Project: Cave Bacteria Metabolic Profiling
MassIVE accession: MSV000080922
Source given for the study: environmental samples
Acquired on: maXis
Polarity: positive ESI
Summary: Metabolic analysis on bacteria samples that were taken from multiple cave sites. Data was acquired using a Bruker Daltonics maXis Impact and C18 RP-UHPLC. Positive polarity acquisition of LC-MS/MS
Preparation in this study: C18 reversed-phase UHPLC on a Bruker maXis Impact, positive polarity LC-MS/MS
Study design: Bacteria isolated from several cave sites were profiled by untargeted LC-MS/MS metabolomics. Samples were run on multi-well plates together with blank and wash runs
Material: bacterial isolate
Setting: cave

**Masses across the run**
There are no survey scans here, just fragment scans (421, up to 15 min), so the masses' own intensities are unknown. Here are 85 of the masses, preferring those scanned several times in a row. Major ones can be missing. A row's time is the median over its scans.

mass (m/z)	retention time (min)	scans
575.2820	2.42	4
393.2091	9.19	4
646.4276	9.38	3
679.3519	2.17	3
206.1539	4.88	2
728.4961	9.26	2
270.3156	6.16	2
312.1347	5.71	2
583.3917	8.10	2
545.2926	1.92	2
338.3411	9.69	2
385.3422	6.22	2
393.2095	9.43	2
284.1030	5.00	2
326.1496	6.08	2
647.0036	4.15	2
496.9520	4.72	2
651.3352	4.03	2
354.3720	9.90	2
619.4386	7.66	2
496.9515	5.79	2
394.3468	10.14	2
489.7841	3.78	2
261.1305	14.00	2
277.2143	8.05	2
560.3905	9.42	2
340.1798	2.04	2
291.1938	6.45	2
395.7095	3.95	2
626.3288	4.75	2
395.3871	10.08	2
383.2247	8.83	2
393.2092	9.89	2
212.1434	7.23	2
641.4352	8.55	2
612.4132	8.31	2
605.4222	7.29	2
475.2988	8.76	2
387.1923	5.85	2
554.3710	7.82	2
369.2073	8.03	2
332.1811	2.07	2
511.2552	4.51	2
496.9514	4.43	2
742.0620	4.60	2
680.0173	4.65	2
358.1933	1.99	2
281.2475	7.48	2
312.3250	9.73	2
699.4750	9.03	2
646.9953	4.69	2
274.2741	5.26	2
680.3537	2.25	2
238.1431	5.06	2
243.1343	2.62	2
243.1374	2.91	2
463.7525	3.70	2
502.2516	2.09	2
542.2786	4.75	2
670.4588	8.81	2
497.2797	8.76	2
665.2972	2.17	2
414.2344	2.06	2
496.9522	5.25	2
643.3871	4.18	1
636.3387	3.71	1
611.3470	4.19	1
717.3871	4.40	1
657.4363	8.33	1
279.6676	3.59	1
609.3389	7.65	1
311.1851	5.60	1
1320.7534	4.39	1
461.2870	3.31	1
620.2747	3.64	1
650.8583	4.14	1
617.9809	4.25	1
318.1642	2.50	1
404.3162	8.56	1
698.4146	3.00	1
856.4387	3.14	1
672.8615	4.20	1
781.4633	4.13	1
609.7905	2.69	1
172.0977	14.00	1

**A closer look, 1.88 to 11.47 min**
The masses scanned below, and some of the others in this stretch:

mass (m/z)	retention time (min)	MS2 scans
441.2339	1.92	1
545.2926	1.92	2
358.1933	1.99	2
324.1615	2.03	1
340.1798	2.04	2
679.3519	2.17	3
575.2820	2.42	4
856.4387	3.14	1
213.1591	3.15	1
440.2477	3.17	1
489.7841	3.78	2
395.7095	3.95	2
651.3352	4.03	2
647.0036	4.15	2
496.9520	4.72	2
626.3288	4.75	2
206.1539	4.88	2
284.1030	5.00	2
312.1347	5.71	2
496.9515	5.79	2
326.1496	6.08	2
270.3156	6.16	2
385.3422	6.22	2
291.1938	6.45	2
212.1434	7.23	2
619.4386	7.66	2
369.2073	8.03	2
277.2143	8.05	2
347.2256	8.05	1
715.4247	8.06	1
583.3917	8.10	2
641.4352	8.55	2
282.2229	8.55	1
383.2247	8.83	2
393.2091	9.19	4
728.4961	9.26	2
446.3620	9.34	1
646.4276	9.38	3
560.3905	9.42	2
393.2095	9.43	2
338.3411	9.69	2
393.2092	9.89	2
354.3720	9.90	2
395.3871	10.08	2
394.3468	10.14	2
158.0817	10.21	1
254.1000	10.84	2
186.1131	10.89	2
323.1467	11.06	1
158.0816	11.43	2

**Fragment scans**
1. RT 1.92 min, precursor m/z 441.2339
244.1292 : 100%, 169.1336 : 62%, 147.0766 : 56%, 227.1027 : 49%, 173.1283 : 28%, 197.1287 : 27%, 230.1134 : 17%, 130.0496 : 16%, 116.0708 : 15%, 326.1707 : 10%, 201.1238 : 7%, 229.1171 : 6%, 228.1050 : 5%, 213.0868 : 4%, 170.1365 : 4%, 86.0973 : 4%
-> C20H33N4O7+; most likely C20H32N4O7 as [M+H]+. No structure assigned.
Assigned peaks:
86.0973 C5H12N+
116.0708 C5H10NO2+
130.0496 C5H8NO3+
147.0766 C5H11N2O3+
169.1336 C9H17N2O+
173.1283 C8H17N2O2+
197.1287 C10H17N2O2+
201.1238 C9H17N2O3+
213.0868 C9H13N2O4+
227.1027 C10H15N2O4+
230.1134 C9H16N3O4+
244.1292 C10H18N3O4+
326.1707 C15H24N3O5+

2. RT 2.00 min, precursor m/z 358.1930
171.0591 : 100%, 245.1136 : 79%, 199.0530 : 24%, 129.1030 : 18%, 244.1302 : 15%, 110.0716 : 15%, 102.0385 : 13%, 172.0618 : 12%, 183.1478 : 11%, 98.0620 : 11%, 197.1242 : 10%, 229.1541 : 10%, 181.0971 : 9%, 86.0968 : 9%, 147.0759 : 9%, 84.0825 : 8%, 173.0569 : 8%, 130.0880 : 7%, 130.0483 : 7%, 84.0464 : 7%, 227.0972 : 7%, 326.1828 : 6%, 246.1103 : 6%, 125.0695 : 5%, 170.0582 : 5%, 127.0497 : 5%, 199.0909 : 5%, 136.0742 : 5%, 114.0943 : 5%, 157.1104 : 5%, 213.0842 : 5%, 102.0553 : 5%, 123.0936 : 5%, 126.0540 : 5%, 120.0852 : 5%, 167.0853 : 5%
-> Best ion formula, uncertain: C16H28N3O6+. A better scan would help confirm this.

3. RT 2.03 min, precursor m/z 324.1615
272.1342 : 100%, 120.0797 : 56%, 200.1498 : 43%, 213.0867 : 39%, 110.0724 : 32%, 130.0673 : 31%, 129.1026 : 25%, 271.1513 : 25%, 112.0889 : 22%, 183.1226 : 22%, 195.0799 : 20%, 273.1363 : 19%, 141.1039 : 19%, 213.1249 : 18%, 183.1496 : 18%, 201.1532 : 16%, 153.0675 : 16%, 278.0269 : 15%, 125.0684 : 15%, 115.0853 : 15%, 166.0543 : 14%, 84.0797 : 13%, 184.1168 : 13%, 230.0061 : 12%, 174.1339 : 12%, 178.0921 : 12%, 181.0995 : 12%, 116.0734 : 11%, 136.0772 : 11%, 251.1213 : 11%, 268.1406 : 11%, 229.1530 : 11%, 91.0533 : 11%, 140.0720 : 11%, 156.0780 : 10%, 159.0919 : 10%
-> Low-mass fragments fit 141.1039 C7H13N2O+, 115.0853 C5H11N2O+, 84.0797 C5H10N+. No formula scored well. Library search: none.

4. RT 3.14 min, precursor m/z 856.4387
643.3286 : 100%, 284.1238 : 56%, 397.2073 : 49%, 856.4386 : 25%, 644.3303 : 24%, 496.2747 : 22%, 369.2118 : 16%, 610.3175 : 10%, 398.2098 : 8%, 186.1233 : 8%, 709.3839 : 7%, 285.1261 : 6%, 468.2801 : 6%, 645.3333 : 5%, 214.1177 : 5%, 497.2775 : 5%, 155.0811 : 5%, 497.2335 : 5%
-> C37H62N9O14+; most likely C37H61N9O14 as [M+H]+. No structure assigned.
Assigned peaks:
155.0811 C7H11N2O2+
856.4386 C37H62N9O14+ (precursor)
Candidates for C37H61N9O14 [M+H]+, with the chance of each:
CCC(C)C(NC(=O)C(CCC(=O)O)NC(=O)CNC(=O)C1CCCN1C(=O)C(NC(=O)C(N)CC(N)=O)C(C)C)C(=O)NC(C(=O)NC(CCC(=O)O)C(=O)O)C(C)C (in silico) (0.07)
CC(C)CC(NC(=O)C(CCC(=O)O)NC(=O)CNC(=O)C1CCCN1C(=O)C(NC(=O)C(N)CC(N)=O)C(C)C)C(=O)NC(C(=O)NC(CCC(=O)O)C(=O)O)C(C)C (in silico) (0.04)
other (0.89)

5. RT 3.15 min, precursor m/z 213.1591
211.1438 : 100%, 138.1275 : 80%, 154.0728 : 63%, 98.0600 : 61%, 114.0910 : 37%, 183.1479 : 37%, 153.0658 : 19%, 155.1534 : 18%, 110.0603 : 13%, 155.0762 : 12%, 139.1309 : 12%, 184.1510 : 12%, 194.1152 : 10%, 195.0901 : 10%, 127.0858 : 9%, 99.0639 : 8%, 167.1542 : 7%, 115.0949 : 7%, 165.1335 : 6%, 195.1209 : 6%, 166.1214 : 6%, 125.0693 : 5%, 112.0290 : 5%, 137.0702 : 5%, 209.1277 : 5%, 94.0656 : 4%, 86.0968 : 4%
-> C11H21N2O2+; most likely C11H20N2O2 as [M+H]+. No structure assigned.
Assigned peaks:
86.0968 C5H12N+
94.0656 C6H8N+
98.0600 C5H8NO+
110.0603 C6H8NO+
114.0910 C6H12NO+ (C5H9NO lost)
125.0693 C6H9N2O+ (C5H12O lost)
127.0858 C6H11N2O+ (C5H10O lost)
138.1275 C9H16N+ (C2H5NO2 lost)
155.1534 C9H19N2+ (C2H2O2 lost)
166.1214 C10H16NO+ (CH5NO lost)
167.1542 C10H19N2+ (CH2O2 lost)
183.1479 C10H19N2O+ (CH2O lost)

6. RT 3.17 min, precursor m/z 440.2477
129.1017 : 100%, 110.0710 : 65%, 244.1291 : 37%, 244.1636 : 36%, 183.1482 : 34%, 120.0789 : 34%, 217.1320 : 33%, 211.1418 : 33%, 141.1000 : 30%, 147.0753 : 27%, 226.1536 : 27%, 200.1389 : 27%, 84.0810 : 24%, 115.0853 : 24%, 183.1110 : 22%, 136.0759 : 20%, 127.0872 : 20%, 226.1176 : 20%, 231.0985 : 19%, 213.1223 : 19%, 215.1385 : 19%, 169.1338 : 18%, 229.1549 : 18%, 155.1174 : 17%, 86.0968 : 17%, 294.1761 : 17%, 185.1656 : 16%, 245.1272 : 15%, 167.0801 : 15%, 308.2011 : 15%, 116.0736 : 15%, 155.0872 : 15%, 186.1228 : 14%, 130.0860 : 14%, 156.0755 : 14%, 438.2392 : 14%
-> C20H34N5O6+; most likely C20H33N5O6 as [M+H]+. No structure assigned. A better scan would help confirm this.
Assigned peaks:
84.0810 C5H10N+
86.0968 C5H12N+
110.0710 C5H8N3+
127.0872 C6H11N2O+
129.1017 C6H13N2O+
130.0860 C6H12NO2+
136.0759 C8H10NO+
155.0872 C12H11+
155.1174 C8H15N2O+
156.0755 C6H10N3O2+
169.1338 C9H17N2O+
183.1482 C10H19N2O+
185.1656 C10H21N2O+
186.1228 C8H16N3O2+
200.1389 C9H18N3O2+
213.1223 C10H17N2O3+
215.1385 C10H19N2O3+
226.1176 C10H16N3O3+
229.1549 C11H21N2O3+
231.0985 C9H15N2O5+
244.1291 C10H18N3O4+
244.1636 C11H22N3O3+
294.1761 C10H24N5O5+
Candidates for C20H33N5O6 [M+H]+, with the chance of each:
CCC(C)C(NC(=O)C1CCCN1C(=O)C1CCCN1C(=O)C(N)CC(N)=O)C(=O)O (in silico) (0.07)
CC(C)CC(NC(=O)C1CCCN1C(=O)C1CCCN1C(=O)C(N)CC(N)=O)C(=O)O (in silico) (0.05)
other (0.88)

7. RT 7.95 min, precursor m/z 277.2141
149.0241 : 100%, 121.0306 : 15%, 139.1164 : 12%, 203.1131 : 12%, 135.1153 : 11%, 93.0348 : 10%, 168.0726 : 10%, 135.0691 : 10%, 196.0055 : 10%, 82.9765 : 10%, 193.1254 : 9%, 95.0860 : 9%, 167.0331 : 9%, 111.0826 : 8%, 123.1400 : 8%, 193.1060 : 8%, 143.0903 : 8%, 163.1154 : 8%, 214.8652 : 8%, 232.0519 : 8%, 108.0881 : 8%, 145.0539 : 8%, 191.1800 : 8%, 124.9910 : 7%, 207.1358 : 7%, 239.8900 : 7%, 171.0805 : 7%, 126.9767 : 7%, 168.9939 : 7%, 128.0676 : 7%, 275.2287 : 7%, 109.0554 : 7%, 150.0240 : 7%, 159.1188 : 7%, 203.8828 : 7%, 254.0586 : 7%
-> Best ion formula, uncertain: C18H29O2+. A better scan would help confirm this. Much of the strong signal is not assigned to this ion.

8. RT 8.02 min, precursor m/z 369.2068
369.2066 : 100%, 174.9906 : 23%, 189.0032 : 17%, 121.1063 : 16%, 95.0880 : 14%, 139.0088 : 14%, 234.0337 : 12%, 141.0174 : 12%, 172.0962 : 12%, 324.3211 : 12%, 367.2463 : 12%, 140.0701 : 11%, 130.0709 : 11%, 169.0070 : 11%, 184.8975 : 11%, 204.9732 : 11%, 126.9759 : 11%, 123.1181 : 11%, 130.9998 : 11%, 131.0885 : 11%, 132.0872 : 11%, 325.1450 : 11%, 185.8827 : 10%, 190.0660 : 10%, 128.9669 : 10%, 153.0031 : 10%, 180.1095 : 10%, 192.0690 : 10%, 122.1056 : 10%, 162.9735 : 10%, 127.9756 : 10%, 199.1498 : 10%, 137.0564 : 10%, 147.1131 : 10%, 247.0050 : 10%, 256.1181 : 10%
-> Best ion formula, uncertain: C18H34NaO4S+. This ion alone may not settle the call. Much of the strong signal is not assigned to this ion.

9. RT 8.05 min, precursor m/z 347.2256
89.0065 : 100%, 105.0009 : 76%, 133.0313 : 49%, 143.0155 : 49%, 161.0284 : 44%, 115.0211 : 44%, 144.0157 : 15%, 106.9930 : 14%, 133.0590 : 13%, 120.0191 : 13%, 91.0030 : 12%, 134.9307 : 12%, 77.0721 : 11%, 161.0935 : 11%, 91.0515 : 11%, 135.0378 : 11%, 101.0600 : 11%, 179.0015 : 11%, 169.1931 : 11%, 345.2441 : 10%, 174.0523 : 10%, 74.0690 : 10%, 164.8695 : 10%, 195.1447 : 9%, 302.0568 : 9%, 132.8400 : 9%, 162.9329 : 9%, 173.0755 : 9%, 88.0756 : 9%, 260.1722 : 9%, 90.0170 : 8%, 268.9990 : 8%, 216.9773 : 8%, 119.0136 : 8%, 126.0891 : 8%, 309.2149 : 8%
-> Best ion formula, uncertain: C18H35O4S+.
Assigned peaks:
89.0065 C3H5OS+
91.0030 C2H3O4+
101.0600 C5H9O2+
105.0009 C3H5O2S+
115.0211 C5H7OS+
133.0313 C5H9O2S+
143.0155 C6H7O2S+
161.0284 C6H9O3S+
Candidates for C18H34O4S [M+H]+, with the chance of each:
3-(3-dodecoxy-3-oxopropyl)sulfanylpropanoic acid, CCCCCCCCCCCCOC(=O)CCSCCC(=O)O (0.04)
3-[3-(10-methylundecoxy)-3-oxopropyl]sulfanylpropanoic acid, CC(C)CCCCCCCCCOC(=O)CCSCCC(=O)O (0.04)
CCC(CC)COC(=O)CCSCCC(=O)OCC(CC)CC (0.03)
other (0.89)

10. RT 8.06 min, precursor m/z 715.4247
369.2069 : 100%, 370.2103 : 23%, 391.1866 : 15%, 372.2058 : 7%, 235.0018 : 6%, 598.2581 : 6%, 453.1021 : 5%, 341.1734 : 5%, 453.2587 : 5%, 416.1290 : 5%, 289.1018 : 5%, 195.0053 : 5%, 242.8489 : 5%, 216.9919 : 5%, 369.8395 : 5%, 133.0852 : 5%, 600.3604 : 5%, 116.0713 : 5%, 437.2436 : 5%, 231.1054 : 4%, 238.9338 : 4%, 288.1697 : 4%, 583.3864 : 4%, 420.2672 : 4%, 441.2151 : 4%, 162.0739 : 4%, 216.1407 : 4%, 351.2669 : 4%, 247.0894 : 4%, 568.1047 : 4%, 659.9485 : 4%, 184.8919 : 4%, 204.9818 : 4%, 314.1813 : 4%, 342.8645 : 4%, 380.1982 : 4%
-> Best ion formula, uncertain: C36H68NaO8S2+. This ion alone may not settle the call.
Assigned peaks:
238.9338 C5H3O7S2+
437.2436 C21H41O5S2+
441.2151 C21H38NaO4S2+

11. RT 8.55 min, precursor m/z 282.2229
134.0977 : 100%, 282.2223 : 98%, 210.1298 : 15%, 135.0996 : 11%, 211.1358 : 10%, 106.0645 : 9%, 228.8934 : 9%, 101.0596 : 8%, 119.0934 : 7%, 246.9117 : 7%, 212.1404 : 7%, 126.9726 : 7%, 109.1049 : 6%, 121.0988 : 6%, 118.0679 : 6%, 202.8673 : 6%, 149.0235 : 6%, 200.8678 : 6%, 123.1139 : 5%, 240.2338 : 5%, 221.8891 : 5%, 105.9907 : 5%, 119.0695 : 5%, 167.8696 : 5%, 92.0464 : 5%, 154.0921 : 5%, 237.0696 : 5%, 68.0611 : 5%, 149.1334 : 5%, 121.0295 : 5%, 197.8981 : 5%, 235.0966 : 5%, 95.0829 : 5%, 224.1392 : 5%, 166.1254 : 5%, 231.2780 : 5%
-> [M+H]+ of C20H27N; probably DBDPA, CC(C)(C)c1ccc(Nc2ccc(C(C)(C)C)cc2)cc1 or a near isomer.
Assigned peaks:
106.0645 C7H8N+
134.0977 C9H12N+
149.1334 C11H17+
210.1298 C15H16N+ (C5H12 lost)
282.2223 C20H28N+ (precursor)
Candidates for C20H27N [M+H]+, with the chance of each:
DBDPA, CC(C)(C)c1ccc(Nc2ccc(C(C)(C)C)cc2)cc1 (0.47)
N-phenyl-4-(2,4,4-trimethylpentan-2-yl)aniline, CC(C)(C)CC(C)(C)c1ccc(Nc2ccccc2)cc1 (0.12)
other (0.41)

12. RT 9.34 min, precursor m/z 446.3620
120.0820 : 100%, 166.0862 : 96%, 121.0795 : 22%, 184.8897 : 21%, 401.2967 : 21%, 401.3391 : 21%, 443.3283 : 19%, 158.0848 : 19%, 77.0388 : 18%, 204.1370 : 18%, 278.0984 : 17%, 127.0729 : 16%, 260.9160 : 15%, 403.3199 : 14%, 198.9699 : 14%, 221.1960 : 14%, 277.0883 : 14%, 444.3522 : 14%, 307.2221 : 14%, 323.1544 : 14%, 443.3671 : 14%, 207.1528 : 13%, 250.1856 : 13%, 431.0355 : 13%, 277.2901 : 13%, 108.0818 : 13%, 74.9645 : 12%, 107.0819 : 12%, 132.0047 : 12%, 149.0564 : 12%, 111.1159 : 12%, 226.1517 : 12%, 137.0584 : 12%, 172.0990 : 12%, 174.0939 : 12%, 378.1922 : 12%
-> C28H48NO3+; most likely C28H47NO3 as [M+H]+. No structure assigned.

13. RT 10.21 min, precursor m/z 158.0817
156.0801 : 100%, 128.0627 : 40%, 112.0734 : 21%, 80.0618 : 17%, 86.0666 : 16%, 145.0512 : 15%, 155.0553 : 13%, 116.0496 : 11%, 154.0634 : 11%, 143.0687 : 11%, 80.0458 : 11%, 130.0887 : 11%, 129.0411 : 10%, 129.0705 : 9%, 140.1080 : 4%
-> Best ion formula, uncertain: C7H12NO3+. A better scan would help confirm this. Much of the strong signal is not assigned to this ion.

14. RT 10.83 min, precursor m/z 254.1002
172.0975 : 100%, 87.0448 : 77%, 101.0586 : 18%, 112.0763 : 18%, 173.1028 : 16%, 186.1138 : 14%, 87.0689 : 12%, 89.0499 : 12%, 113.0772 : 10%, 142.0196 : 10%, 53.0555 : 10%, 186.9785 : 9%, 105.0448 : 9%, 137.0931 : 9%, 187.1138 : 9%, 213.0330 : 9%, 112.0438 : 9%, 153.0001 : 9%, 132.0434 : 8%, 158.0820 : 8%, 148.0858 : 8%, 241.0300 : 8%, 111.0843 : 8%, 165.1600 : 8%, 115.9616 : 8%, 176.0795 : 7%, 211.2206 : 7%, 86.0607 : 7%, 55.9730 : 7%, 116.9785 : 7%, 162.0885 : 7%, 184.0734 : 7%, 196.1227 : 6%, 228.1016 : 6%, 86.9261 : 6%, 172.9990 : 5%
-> Best ion formula, uncertain: C10H17NNaO5+. Class: Carboxylic acids and derivatives. A better scan would help confirm this.
Assigned peaks:
86.0607 C4H8NO+
87.0448 C4H7O2+
101.0586 C5H9O2+
112.0763 C6H10NO+
137.0931 C7H14NaO+
158.0820 C7H12NO3+ (C3H5NaO2 lost)
162.0885 C8H13NNaO+ (C2H4O4 lost)
172.0975 C8H14NO3+ (C2H3NaO2 lost)
186.1138 C9H16NO3+ (CHNaO2 lost)

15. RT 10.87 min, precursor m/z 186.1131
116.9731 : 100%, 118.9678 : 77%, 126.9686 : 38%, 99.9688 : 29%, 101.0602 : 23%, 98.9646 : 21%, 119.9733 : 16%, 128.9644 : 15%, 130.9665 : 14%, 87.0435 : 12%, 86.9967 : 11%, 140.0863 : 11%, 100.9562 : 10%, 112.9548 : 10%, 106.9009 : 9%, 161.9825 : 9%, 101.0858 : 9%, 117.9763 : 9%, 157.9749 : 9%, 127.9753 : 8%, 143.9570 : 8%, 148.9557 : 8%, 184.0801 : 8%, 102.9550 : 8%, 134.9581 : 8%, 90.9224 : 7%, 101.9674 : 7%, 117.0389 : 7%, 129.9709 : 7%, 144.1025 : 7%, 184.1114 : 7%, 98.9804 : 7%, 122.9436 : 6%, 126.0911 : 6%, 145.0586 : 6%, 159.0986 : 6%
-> Best ion formula, uncertain: C9H16NO3+. This spectrum alone may not be enough to confirm it. Much of the strong signal is not assigned to this ion.

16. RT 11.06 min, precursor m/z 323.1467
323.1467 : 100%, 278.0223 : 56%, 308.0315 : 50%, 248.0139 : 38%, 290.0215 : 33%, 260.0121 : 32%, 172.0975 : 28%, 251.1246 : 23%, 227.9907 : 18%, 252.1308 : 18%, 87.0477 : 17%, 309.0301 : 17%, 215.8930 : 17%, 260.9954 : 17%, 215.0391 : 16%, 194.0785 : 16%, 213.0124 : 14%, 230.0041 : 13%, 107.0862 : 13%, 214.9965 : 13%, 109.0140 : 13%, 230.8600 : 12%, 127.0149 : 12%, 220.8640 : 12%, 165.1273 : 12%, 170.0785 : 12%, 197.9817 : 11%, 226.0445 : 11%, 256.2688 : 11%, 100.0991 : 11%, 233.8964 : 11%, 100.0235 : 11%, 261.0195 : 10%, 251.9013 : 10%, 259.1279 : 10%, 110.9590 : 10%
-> Low-mass fragments fit 107.0862 C8H11+. No formula scored well. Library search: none.

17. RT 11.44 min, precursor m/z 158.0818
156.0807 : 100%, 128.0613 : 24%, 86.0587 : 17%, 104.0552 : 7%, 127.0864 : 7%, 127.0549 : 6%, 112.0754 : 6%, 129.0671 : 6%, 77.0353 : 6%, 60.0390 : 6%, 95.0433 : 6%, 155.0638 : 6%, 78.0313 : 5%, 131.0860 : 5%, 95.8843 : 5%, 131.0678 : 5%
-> Best ion formula, uncertain: C7H12NO3+. A better scan would help confirm this. Much of the strong signal is not assigned to this ion.

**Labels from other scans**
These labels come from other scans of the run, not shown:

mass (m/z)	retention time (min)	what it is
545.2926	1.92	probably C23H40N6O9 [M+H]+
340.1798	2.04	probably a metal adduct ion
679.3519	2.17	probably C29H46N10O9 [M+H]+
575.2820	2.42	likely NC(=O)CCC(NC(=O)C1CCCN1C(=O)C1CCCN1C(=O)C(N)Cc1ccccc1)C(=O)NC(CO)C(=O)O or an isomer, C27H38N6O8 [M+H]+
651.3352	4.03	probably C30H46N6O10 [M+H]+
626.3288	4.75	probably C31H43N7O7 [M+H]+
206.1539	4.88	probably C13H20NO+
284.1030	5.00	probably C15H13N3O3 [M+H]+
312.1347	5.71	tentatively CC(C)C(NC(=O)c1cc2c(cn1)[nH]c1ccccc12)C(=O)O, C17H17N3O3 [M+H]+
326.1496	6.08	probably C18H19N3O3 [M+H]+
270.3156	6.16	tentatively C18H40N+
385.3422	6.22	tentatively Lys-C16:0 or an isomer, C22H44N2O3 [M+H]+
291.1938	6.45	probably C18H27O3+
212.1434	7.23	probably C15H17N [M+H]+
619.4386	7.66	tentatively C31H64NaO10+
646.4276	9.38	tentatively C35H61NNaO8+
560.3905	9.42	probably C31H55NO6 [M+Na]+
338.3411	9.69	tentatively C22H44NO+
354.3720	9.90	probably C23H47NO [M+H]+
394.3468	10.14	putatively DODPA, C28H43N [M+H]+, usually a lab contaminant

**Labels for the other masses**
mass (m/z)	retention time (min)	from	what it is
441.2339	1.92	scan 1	probably C20H32N4O7 [M+H]+
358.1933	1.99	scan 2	tentatively C16H28N3O6+
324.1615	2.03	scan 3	unlabelled
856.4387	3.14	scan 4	probably C37H61N9O14 [M+H]+
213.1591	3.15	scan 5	probably C11H20N2O2 [M+H]+
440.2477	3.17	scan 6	probably C20H33N5O6 [M+H]+
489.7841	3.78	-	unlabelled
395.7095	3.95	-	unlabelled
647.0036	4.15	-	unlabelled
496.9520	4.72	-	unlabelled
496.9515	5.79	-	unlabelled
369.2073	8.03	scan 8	tentatively C18H34NaO4S+ (the spectrum may be mixed)
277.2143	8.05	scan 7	tentatively C18H29O2+ (the spectrum may be mixed)
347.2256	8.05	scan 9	tentatively C18H35O4S+
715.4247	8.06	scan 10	tentatively C36H68NaO8S2+
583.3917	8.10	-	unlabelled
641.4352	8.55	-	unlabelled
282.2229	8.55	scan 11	likely DBDPA or an isomer, C20H27N [M+H]+, usually a lab contaminant
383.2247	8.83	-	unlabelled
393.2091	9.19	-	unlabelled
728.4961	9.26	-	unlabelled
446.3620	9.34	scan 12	probably C28H47NO3 [M+H]+
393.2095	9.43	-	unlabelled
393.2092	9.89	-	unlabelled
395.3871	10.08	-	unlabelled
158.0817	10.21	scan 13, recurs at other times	tentatively C7H12NO3+ (the spectrum may be mixed) (perhaps background, or a peak's tail)
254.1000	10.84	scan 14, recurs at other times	tentatively C10H17NNaO5+ (perhaps background, or a peak's tail)
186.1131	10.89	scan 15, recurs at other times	tentatively C9H16NO3+ (the spectrum may be mixed) (perhaps background, or a peak's tail)
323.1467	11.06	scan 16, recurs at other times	unlabelled (perhaps background, or a peak's tail)
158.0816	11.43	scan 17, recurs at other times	tentatively C7H12NO3+ (the spectrum may be mixed) (perhaps background, or a peak's tail)